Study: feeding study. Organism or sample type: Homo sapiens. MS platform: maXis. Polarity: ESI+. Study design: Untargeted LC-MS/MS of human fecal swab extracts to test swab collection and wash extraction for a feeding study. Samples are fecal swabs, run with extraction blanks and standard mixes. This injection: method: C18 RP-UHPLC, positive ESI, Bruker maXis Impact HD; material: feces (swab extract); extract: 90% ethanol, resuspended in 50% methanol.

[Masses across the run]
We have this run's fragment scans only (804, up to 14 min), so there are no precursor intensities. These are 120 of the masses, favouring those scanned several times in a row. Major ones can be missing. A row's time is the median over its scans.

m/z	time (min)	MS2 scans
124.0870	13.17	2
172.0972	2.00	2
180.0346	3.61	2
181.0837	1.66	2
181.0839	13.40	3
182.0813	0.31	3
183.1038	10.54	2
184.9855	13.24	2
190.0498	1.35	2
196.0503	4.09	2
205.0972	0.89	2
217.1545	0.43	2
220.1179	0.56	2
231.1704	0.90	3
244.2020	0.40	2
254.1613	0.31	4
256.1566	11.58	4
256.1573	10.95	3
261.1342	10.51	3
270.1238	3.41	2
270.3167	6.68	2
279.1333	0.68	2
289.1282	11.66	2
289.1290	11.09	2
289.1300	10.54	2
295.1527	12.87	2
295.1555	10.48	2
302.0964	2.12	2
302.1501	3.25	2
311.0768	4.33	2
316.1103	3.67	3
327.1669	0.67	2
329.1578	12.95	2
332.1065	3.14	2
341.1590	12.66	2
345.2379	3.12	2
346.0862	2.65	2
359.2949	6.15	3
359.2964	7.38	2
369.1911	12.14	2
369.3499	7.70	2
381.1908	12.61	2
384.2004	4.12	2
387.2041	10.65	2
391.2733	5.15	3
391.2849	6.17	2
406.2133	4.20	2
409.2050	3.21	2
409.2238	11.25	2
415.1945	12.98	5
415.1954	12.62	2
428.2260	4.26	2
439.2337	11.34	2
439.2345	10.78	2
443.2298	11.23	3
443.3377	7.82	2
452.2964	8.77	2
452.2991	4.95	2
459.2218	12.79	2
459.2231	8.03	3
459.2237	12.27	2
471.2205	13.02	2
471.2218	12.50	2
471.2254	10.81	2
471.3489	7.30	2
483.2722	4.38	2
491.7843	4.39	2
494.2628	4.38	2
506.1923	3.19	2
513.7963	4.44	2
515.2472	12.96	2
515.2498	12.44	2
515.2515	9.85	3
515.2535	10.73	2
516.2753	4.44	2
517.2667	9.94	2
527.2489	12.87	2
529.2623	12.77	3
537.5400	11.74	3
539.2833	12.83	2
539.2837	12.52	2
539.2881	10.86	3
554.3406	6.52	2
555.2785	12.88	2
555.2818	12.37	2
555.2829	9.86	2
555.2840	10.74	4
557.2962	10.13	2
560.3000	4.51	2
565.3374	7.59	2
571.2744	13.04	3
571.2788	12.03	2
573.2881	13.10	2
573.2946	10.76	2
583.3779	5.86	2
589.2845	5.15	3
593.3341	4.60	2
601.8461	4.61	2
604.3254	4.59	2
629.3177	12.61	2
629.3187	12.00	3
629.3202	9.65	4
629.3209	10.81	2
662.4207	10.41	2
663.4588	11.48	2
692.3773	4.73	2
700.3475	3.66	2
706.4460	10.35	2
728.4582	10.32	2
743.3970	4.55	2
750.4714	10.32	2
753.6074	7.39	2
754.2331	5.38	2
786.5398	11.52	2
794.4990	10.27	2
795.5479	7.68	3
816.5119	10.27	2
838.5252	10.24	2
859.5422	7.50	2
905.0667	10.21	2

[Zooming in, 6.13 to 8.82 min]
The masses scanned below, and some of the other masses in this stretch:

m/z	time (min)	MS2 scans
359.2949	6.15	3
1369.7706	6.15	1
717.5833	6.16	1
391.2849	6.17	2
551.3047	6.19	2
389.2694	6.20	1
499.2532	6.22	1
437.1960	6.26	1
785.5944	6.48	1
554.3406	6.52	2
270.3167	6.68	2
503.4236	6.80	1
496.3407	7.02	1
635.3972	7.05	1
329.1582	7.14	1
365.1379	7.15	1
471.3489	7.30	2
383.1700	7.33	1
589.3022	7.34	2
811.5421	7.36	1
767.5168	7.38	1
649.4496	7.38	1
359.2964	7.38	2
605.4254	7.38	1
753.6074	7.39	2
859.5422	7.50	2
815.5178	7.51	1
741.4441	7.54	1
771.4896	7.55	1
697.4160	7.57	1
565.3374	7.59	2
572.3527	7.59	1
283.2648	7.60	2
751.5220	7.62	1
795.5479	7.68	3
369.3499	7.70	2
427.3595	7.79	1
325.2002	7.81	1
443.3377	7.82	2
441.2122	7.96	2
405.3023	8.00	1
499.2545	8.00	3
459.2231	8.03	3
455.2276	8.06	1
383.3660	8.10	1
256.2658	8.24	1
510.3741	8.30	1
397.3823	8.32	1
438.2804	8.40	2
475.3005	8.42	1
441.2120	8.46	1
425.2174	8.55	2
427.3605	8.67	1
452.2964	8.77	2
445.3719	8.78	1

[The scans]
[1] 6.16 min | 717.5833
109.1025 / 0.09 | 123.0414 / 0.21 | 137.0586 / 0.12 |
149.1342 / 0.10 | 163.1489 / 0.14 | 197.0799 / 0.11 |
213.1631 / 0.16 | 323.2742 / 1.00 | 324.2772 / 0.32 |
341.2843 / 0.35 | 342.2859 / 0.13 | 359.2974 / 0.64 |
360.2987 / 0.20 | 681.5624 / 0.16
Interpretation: Possibly a dimer of the ion at 359.2974. Precursor loses 2 H2O to 681.5624. Fragments with one fitting formula: 163.1489 C12H19+, 109.1025 C8H13+.

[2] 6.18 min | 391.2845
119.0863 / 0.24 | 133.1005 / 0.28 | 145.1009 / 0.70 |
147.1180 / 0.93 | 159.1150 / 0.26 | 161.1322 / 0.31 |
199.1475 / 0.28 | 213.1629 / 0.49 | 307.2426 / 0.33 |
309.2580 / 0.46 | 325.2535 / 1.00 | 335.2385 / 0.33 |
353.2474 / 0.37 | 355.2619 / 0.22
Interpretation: Fragments: 325.2535 C23H33O+, 309.2580 C23H33+, 307.2426 C23H31+, 213.1629 C16H21+, 147.1180 C11H15+, 145.1009 C11H13+. [M+H]+ of C24H38O4; best candidate, uncertain: 12-Ketolithocholic acid, CC(CCC(=O)O)C1CCC2C3CCC4CC(O)CCC4(C)C3CC(=O)C12C. Class: Steroids and steroid derivatives.
Ranked candidates for C24H38O4 [M+H]+: 12-Ketolithocholic acid, CC(CCC(=O)O)C1CCC2C3CCC4CC(O)CCC4(C)C3CC(=O)C12C (51%); 7beta-Hydroxy-12-oxo-5beta-cholan-24-oic Acid, CC(CCC(=O)O)C1CCC2C3C(O)CC4CCCCC4(C)C3CC(=O)C12C (4%); not listed (45%)

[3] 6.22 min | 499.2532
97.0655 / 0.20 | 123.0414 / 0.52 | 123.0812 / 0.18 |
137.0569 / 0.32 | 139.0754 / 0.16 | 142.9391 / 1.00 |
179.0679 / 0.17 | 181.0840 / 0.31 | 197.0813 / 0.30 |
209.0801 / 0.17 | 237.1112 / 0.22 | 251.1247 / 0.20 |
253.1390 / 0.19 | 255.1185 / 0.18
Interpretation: No confident match or formula.

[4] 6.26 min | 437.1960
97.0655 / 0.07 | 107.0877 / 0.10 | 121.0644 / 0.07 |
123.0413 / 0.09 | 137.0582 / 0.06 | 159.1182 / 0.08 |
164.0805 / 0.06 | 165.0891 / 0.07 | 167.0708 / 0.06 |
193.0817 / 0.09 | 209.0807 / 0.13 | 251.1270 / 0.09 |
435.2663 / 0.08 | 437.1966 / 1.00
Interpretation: [M+Na]+ of C24H30O6; best candidate, uncertain: Eplerenone, COC(=O)C1CC2=CC(=O)CCC2(C)C23OC2CC2(C)C(CCC24CCC(=O)O4)C13. A better scan would help confirm this.
Ranked candidates for C24H30O6 [M+Na]+: Eplerenone, COC(=O)C1CC2=CC(=O)CCC2(C)C23OC2CC2(C)C(CCC24CCC(=O)O4)C13 (54%); not listed (46%)

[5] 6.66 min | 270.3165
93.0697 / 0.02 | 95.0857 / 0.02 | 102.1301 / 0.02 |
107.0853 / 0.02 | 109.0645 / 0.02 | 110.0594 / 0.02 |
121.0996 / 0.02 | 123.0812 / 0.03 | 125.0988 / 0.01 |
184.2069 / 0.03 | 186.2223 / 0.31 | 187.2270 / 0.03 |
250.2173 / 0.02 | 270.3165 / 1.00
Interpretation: Ion formula C18H40N+; adduct and structure open. Class: Organonitrogen compounds. A better scan would help confirm this.

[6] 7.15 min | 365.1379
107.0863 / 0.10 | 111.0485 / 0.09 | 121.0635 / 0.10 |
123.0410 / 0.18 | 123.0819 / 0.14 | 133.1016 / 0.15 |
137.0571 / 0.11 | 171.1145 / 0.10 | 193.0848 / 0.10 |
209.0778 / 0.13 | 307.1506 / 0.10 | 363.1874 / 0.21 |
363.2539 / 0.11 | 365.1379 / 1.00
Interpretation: Best ion formula, uncertain: C20H22NaO5+. A better scan would help confirm this.

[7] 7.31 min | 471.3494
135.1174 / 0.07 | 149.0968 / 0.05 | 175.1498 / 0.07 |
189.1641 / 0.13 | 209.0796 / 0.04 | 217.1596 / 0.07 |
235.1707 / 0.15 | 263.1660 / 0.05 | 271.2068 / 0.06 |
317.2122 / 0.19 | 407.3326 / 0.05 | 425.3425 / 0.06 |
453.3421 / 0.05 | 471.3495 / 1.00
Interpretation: Assigned ions: 317.2122 C20H29O3+, 235.1707 C15H23O2+, 217.1596 C15H21O+, 189.1641 C14H21+, 175.1498 C13H19+, 135.1174 C10H15+. [M+H]+ of C30H46O4, probably enoxolone, CC1(C(=O)O)CCC2(C)CCC3(C)C(=CC(=O)C4C5(C)CCC(O)C(C)(C)C5CCC43C)C2C1.
Ranked candidates for C30H46O4 [M+H]+: enoxolone, CC1(C(=O)O)CCC2(C)CCC3(C)C(=CC(=O)C4C5(C)CCC(O)C(C)(C)C5CCC43C)C2C1 (84%); not listed (16%)

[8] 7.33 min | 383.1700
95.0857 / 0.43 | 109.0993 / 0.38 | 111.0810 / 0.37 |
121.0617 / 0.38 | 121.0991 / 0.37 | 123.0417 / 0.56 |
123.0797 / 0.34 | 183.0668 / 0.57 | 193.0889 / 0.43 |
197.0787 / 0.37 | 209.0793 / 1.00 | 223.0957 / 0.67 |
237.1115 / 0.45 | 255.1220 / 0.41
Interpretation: Assigned ions: 223.0957 C12H15O4+, 183.0668 C9H11O4+. Best ion formula, uncertain: C19H27O8+.

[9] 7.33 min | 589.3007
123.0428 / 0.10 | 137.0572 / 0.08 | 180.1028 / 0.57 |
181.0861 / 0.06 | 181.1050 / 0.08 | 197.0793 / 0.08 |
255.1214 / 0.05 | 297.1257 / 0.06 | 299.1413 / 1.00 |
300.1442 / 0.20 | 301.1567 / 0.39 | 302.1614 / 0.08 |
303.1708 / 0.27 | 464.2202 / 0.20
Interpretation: Assigned product ions: 303.1708 C17H23N2O3+, 181.0861 C10H13O3+, 180.1028 C10H14NO2+. Tentatively C=CC1=C(C)C(Cc2[nH]c(Cc3[nH]c(C=C4NC(=O)C(C)=C4CC)c(C)c3CCC(=O)O)c(CCC(=O)O)c2C)NC1=O or a related isomer (C33H40N4O6, [M+H]+). Class: Tetrapyrroles and derivatives.

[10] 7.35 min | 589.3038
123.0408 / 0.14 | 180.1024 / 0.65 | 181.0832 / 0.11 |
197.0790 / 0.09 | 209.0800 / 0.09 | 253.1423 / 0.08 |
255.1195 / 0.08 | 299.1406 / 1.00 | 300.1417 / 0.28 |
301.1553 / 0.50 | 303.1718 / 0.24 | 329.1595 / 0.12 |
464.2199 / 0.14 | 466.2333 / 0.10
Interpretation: Tentatively C=CC1=C(C)C(Cc2[nH]c(Cc3[nH]c(C=C4NC(=O)C(C)=C4CC)c(C)c3CCC(=O)O)c(CCC(=O)O)c2C)NC1=O or a related isomer (C33H40N4O6, [M+H]+). Class: Tetrapyrroles and derivatives.

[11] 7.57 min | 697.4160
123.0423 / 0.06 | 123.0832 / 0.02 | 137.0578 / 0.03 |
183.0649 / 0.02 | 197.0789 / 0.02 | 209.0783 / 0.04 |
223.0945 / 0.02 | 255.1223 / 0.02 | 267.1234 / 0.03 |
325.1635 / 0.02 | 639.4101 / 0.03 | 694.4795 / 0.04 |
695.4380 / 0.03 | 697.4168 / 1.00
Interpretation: Ion C35H62NaO12+, likely [M+Na]+ of C35H62O12; structure open. Another ion of the same compound would help confirm this.

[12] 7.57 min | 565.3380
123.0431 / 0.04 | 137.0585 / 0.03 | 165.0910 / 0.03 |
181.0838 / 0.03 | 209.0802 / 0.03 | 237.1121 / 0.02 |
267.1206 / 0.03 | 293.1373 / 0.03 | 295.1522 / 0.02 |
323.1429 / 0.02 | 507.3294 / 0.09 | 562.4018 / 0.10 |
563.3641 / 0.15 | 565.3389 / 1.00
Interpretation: Unknown.

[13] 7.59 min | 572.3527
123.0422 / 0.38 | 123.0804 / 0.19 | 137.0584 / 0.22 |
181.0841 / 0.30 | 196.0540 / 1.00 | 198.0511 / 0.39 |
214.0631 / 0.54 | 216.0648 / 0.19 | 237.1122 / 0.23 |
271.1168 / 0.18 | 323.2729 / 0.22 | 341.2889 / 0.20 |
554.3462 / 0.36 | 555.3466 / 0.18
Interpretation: Unknown.

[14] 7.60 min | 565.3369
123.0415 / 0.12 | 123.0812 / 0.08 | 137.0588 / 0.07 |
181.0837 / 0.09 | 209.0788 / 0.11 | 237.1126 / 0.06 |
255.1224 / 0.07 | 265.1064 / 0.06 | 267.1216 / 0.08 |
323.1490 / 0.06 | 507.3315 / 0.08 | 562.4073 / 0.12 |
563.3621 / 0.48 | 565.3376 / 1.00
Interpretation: Unassigned.

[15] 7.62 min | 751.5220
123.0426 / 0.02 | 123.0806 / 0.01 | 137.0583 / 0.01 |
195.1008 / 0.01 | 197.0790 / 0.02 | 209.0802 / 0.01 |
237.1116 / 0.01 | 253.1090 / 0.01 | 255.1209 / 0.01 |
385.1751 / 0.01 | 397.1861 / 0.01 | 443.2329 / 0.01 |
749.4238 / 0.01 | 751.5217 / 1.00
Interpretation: Best ion formula, uncertain: C37H76NaO13+. Another ion of the same compound would help confirm this.

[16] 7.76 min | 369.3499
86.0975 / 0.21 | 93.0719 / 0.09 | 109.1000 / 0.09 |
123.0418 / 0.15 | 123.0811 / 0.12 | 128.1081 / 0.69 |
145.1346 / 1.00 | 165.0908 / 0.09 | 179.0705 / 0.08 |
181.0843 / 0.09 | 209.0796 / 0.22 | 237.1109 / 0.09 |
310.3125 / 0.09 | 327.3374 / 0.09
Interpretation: Ion C22H45N2O2+, likely [M+H]+ of C22H44N2O2; structure open. Class: Carboximidic acids and derivatives. A better scan would help confirm this.
Ranked candidates for C22H44N2O2 [M+H]+: CCCCCCCCCCCCCCC(=O)NCCCCCNC(C)=O (in silico) (12%); not listed (88%)

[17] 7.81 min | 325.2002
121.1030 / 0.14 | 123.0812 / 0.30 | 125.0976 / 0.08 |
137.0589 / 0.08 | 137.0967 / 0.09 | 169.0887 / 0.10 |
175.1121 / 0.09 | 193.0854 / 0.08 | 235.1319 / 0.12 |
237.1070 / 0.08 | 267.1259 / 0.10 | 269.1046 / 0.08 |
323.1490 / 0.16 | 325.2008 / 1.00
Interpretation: Fragments: 235.1319 C14H19O3+, 193.0854 C11H13O3+, 175.1121 C12H15O+, 137.0967 C9H13O+. Best ion formula, uncertain: C18H29O5+.

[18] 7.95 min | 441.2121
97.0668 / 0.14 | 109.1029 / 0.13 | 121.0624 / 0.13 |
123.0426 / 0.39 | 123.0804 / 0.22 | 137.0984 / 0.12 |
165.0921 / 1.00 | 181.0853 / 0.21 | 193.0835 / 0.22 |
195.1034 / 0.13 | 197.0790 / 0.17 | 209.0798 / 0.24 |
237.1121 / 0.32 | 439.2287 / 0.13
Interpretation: Ion C20H34NaO9+, likely [M+Na]+ of C20H34O9; structure open. A better scan would help confirm this.

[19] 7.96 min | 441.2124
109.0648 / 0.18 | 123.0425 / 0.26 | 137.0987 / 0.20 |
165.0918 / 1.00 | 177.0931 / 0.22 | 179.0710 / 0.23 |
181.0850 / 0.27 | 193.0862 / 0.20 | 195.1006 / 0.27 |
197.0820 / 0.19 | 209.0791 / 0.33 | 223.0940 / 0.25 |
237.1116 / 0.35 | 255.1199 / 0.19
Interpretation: Ion C20H34NaO9+, likely [M+Na]+ of C20H34O9; structure open. A better scan would help confirm this.

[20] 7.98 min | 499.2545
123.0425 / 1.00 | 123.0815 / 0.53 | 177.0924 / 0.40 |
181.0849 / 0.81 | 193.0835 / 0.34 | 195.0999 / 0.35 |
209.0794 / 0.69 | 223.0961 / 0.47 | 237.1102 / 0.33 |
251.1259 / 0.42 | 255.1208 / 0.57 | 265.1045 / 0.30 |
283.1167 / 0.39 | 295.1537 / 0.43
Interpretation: Unknown.

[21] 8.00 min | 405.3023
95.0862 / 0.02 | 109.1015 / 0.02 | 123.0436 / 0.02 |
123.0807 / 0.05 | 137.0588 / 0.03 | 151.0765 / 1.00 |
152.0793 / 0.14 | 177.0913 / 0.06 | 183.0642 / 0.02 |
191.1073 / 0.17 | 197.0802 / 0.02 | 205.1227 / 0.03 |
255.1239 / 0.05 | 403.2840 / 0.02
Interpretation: Tentatively 11'-Carboxy-gamma-chromanol, Cc1c(O)cc2c(c1C)OC(C)(CCCC(C)CCCC(C)CCC(=O)O)CC2 or a related isomer (C25H40O4, [M+H]+). Class: Prenol lipids.
Ranked candidates for C25H40O4 [M+H]+: 11'-Carboxy-gamma-chromanol, Cc1c(O)cc2c(c1C)OC(C)(CCCC(C)CCCC(C)CCC(=O)O)CC2 (48%); not listed (52%)

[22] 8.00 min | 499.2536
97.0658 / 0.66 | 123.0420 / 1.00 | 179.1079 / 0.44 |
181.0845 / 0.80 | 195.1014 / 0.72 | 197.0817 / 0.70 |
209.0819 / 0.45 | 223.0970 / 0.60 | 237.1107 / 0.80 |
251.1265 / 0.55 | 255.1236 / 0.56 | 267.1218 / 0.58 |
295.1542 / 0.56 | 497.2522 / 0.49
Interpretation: Fragments with one fitting formula: 97.0658 C6H9O+.

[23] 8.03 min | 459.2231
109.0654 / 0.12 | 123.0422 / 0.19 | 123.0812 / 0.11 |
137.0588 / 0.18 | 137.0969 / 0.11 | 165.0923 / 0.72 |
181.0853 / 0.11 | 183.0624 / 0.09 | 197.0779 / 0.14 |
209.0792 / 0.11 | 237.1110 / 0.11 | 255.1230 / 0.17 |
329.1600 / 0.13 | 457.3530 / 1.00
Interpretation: Best ion formula, uncertain: C20H36NaO10+. Another ion of the same compound would help confirm this.

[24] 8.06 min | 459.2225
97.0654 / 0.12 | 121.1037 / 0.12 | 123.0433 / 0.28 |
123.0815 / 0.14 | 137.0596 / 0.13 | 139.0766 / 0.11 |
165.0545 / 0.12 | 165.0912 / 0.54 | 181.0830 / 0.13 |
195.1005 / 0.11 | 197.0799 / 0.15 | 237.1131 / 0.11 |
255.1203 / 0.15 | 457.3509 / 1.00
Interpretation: Best ion formula, uncertain: C20H36NaO10+. Another ion of the same compound would help confirm this.

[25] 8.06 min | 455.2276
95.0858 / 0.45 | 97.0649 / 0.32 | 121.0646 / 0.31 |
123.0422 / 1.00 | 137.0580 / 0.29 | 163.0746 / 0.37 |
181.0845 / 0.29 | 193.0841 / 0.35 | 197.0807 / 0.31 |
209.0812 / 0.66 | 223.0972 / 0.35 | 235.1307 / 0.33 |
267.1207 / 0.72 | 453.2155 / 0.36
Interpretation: Ion C21H36NaO9+, likely [M+Na]+ of C21H36O9; structure open. A better scan would help confirm this.

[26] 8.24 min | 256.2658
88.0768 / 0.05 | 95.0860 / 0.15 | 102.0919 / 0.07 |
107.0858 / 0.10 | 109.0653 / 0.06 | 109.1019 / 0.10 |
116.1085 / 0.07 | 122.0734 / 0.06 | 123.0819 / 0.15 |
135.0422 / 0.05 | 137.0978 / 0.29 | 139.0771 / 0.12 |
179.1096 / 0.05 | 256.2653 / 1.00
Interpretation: Assigned product ions: 116.1085 C6H14NO+, 109.1019 C8H13+, 107.0858 C8H11+, 102.0919 C5H12NO+, 95.0860 C7H11+, 88.0768 C4H10NO+. Ion formula C16H34NO+; adduct and structure open.

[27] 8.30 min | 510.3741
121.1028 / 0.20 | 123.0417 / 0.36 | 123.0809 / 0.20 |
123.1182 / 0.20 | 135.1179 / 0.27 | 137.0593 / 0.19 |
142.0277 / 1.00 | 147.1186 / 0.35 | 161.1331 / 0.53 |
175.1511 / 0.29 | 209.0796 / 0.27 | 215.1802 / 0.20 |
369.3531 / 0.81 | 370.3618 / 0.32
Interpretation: Best ion formula, uncertain: C29H53NO4P+. Class: Steroids and steroid derivatives. A better scan would help confirm this.
Ranked candidates for C29H52NO4P [M+H]+: CC(C)CCCC(C)C1CCC2C3CC=C4CC(OP(=O)(O)OCCN)CCC4(C)C3CCC12C (14%); not listed (86%)

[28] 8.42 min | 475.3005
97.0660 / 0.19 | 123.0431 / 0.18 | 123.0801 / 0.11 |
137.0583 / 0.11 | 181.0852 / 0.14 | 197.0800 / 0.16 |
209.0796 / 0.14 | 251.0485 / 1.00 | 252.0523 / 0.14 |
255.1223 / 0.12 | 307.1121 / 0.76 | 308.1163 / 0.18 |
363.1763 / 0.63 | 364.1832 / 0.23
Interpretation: Best ion formula, uncertain: C28H44O4P+. A better scan would help confirm this.

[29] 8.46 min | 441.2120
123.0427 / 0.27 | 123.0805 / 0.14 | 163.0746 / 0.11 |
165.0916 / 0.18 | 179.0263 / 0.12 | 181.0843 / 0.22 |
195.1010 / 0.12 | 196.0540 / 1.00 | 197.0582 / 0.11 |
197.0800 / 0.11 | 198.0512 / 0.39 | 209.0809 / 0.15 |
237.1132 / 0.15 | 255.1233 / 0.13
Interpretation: No annotation.

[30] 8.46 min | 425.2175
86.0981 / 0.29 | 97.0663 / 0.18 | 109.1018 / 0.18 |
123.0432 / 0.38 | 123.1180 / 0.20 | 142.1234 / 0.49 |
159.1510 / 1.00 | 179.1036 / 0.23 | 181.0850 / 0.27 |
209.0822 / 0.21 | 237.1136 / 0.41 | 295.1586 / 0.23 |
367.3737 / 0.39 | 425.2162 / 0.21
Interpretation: Fragments with one fitting formula: 123.1180 C9H15+, 109.1018 C8H13+, 97.0663 C6H9O+.

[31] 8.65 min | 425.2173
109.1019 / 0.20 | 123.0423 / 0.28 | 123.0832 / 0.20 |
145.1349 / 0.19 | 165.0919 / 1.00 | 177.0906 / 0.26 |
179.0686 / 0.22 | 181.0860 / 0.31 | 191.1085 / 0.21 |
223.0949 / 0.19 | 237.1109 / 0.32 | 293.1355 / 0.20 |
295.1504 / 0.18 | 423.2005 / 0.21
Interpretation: Ranked ion formulas (unconfirmed): C23H29N4O4+ 0.10. Fragments with one fitting formula: 145.1349 C7H17N2O+, 109.1019 C8H13+.

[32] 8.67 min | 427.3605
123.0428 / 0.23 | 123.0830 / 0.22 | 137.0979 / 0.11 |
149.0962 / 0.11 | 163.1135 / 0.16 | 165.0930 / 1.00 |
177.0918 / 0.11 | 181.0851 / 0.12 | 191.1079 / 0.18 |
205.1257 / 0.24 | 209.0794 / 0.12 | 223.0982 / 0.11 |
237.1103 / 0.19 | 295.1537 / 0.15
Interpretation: Best ion formula, uncertain: C29H47O2+. A better scan would help confirm this. Much of the strong signal is not assigned to this ion.

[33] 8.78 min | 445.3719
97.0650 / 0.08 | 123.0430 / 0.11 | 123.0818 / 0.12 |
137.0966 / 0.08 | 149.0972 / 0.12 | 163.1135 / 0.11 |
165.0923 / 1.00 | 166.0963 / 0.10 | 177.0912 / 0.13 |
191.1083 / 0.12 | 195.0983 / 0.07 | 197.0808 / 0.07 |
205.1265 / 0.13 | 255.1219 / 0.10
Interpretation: Best ion formula, uncertain: C29H49O3+. A better scan would help confirm this.

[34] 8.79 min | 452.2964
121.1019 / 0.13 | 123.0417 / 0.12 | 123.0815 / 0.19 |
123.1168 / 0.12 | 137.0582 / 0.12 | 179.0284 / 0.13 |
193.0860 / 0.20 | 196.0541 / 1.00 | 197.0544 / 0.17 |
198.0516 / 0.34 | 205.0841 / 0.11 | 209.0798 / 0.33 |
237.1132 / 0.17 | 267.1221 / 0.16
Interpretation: Fragments with one fitting formula: 123.1168 C9H15+, 121.1019 C9H13+.

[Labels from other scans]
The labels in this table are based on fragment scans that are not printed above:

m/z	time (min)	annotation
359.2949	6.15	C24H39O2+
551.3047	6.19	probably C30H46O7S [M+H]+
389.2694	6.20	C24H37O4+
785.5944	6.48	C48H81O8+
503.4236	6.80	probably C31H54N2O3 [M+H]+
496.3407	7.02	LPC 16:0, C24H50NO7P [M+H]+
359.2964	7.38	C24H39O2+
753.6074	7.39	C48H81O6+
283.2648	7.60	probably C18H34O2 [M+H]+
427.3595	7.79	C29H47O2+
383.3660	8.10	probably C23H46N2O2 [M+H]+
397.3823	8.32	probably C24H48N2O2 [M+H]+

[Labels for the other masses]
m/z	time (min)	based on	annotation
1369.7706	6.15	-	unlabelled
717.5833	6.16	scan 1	unlabelled
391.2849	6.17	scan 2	tentatively 12-Ketolithocholic acid, C24H38O4 [M+H]+
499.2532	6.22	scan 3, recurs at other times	unlabelled (perhaps background, or a peak's tail)
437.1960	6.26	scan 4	tentatively Eplerenone, C24H30O6 [M+Na]+
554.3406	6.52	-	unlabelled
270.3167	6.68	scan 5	probably C18H40N+
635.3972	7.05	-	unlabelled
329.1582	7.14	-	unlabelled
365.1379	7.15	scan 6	tentatively C20H22NaO5+
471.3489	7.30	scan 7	likely enoxolone, C30H46O4 [M+H]+
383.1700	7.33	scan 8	tentatively C19H27O8+
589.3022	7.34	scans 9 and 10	tentatively C=CC1=C(C)C(Cc2[nH]c(Cc3[nH]c(C=C4NC(=O)C(C)=C4CC)c(C)c3CCC(=O)O)c(CCC(=O)O)c2C)NC1=O or an isomer, C33H40N4O6 [M+H]+
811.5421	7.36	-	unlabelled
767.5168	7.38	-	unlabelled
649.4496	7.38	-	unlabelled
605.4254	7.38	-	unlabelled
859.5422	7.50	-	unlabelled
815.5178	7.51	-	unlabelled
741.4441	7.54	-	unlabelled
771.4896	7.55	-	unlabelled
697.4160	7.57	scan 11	probably C35H62O12 [M+Na]+
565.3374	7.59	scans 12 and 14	unlabelled
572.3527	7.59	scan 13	unlabelled
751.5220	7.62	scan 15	tentatively C37H76NaO13+
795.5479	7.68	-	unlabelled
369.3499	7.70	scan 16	probably C22H44N2O2 [M+H]+
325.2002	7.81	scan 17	tentatively C18H29O5+
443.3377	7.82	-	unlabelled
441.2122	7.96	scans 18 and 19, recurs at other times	probably C20H34O9 [M+Na]+ (perhaps background, or a peak's tail)
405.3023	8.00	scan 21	tentatively 11'-Carboxy-gamma-chromanol or an isomer, C25H40O4 [M+H]+
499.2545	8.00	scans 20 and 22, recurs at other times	unlabelled (perhaps background, or a peak's tail)
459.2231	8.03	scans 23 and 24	tentatively C20H36NaO10+
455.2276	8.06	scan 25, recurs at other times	probably C21H36O9 [M+Na]+ (perhaps background, or a peak's tail)
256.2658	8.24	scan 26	probably C16H34NO+
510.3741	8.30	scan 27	tentatively C29H53NO4P+
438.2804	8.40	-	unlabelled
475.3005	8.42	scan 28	tentatively C28H44O4P+
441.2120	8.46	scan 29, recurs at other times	unlabelled (perhaps background, or a peak's tail)
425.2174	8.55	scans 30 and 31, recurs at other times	unlabelled (perhaps background, or a peak's tail)
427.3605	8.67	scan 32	tentatively C29H47O2+ (the spectrum may be mixed)
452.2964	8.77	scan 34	unlabelled
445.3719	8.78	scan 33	tentatively C29H49O3+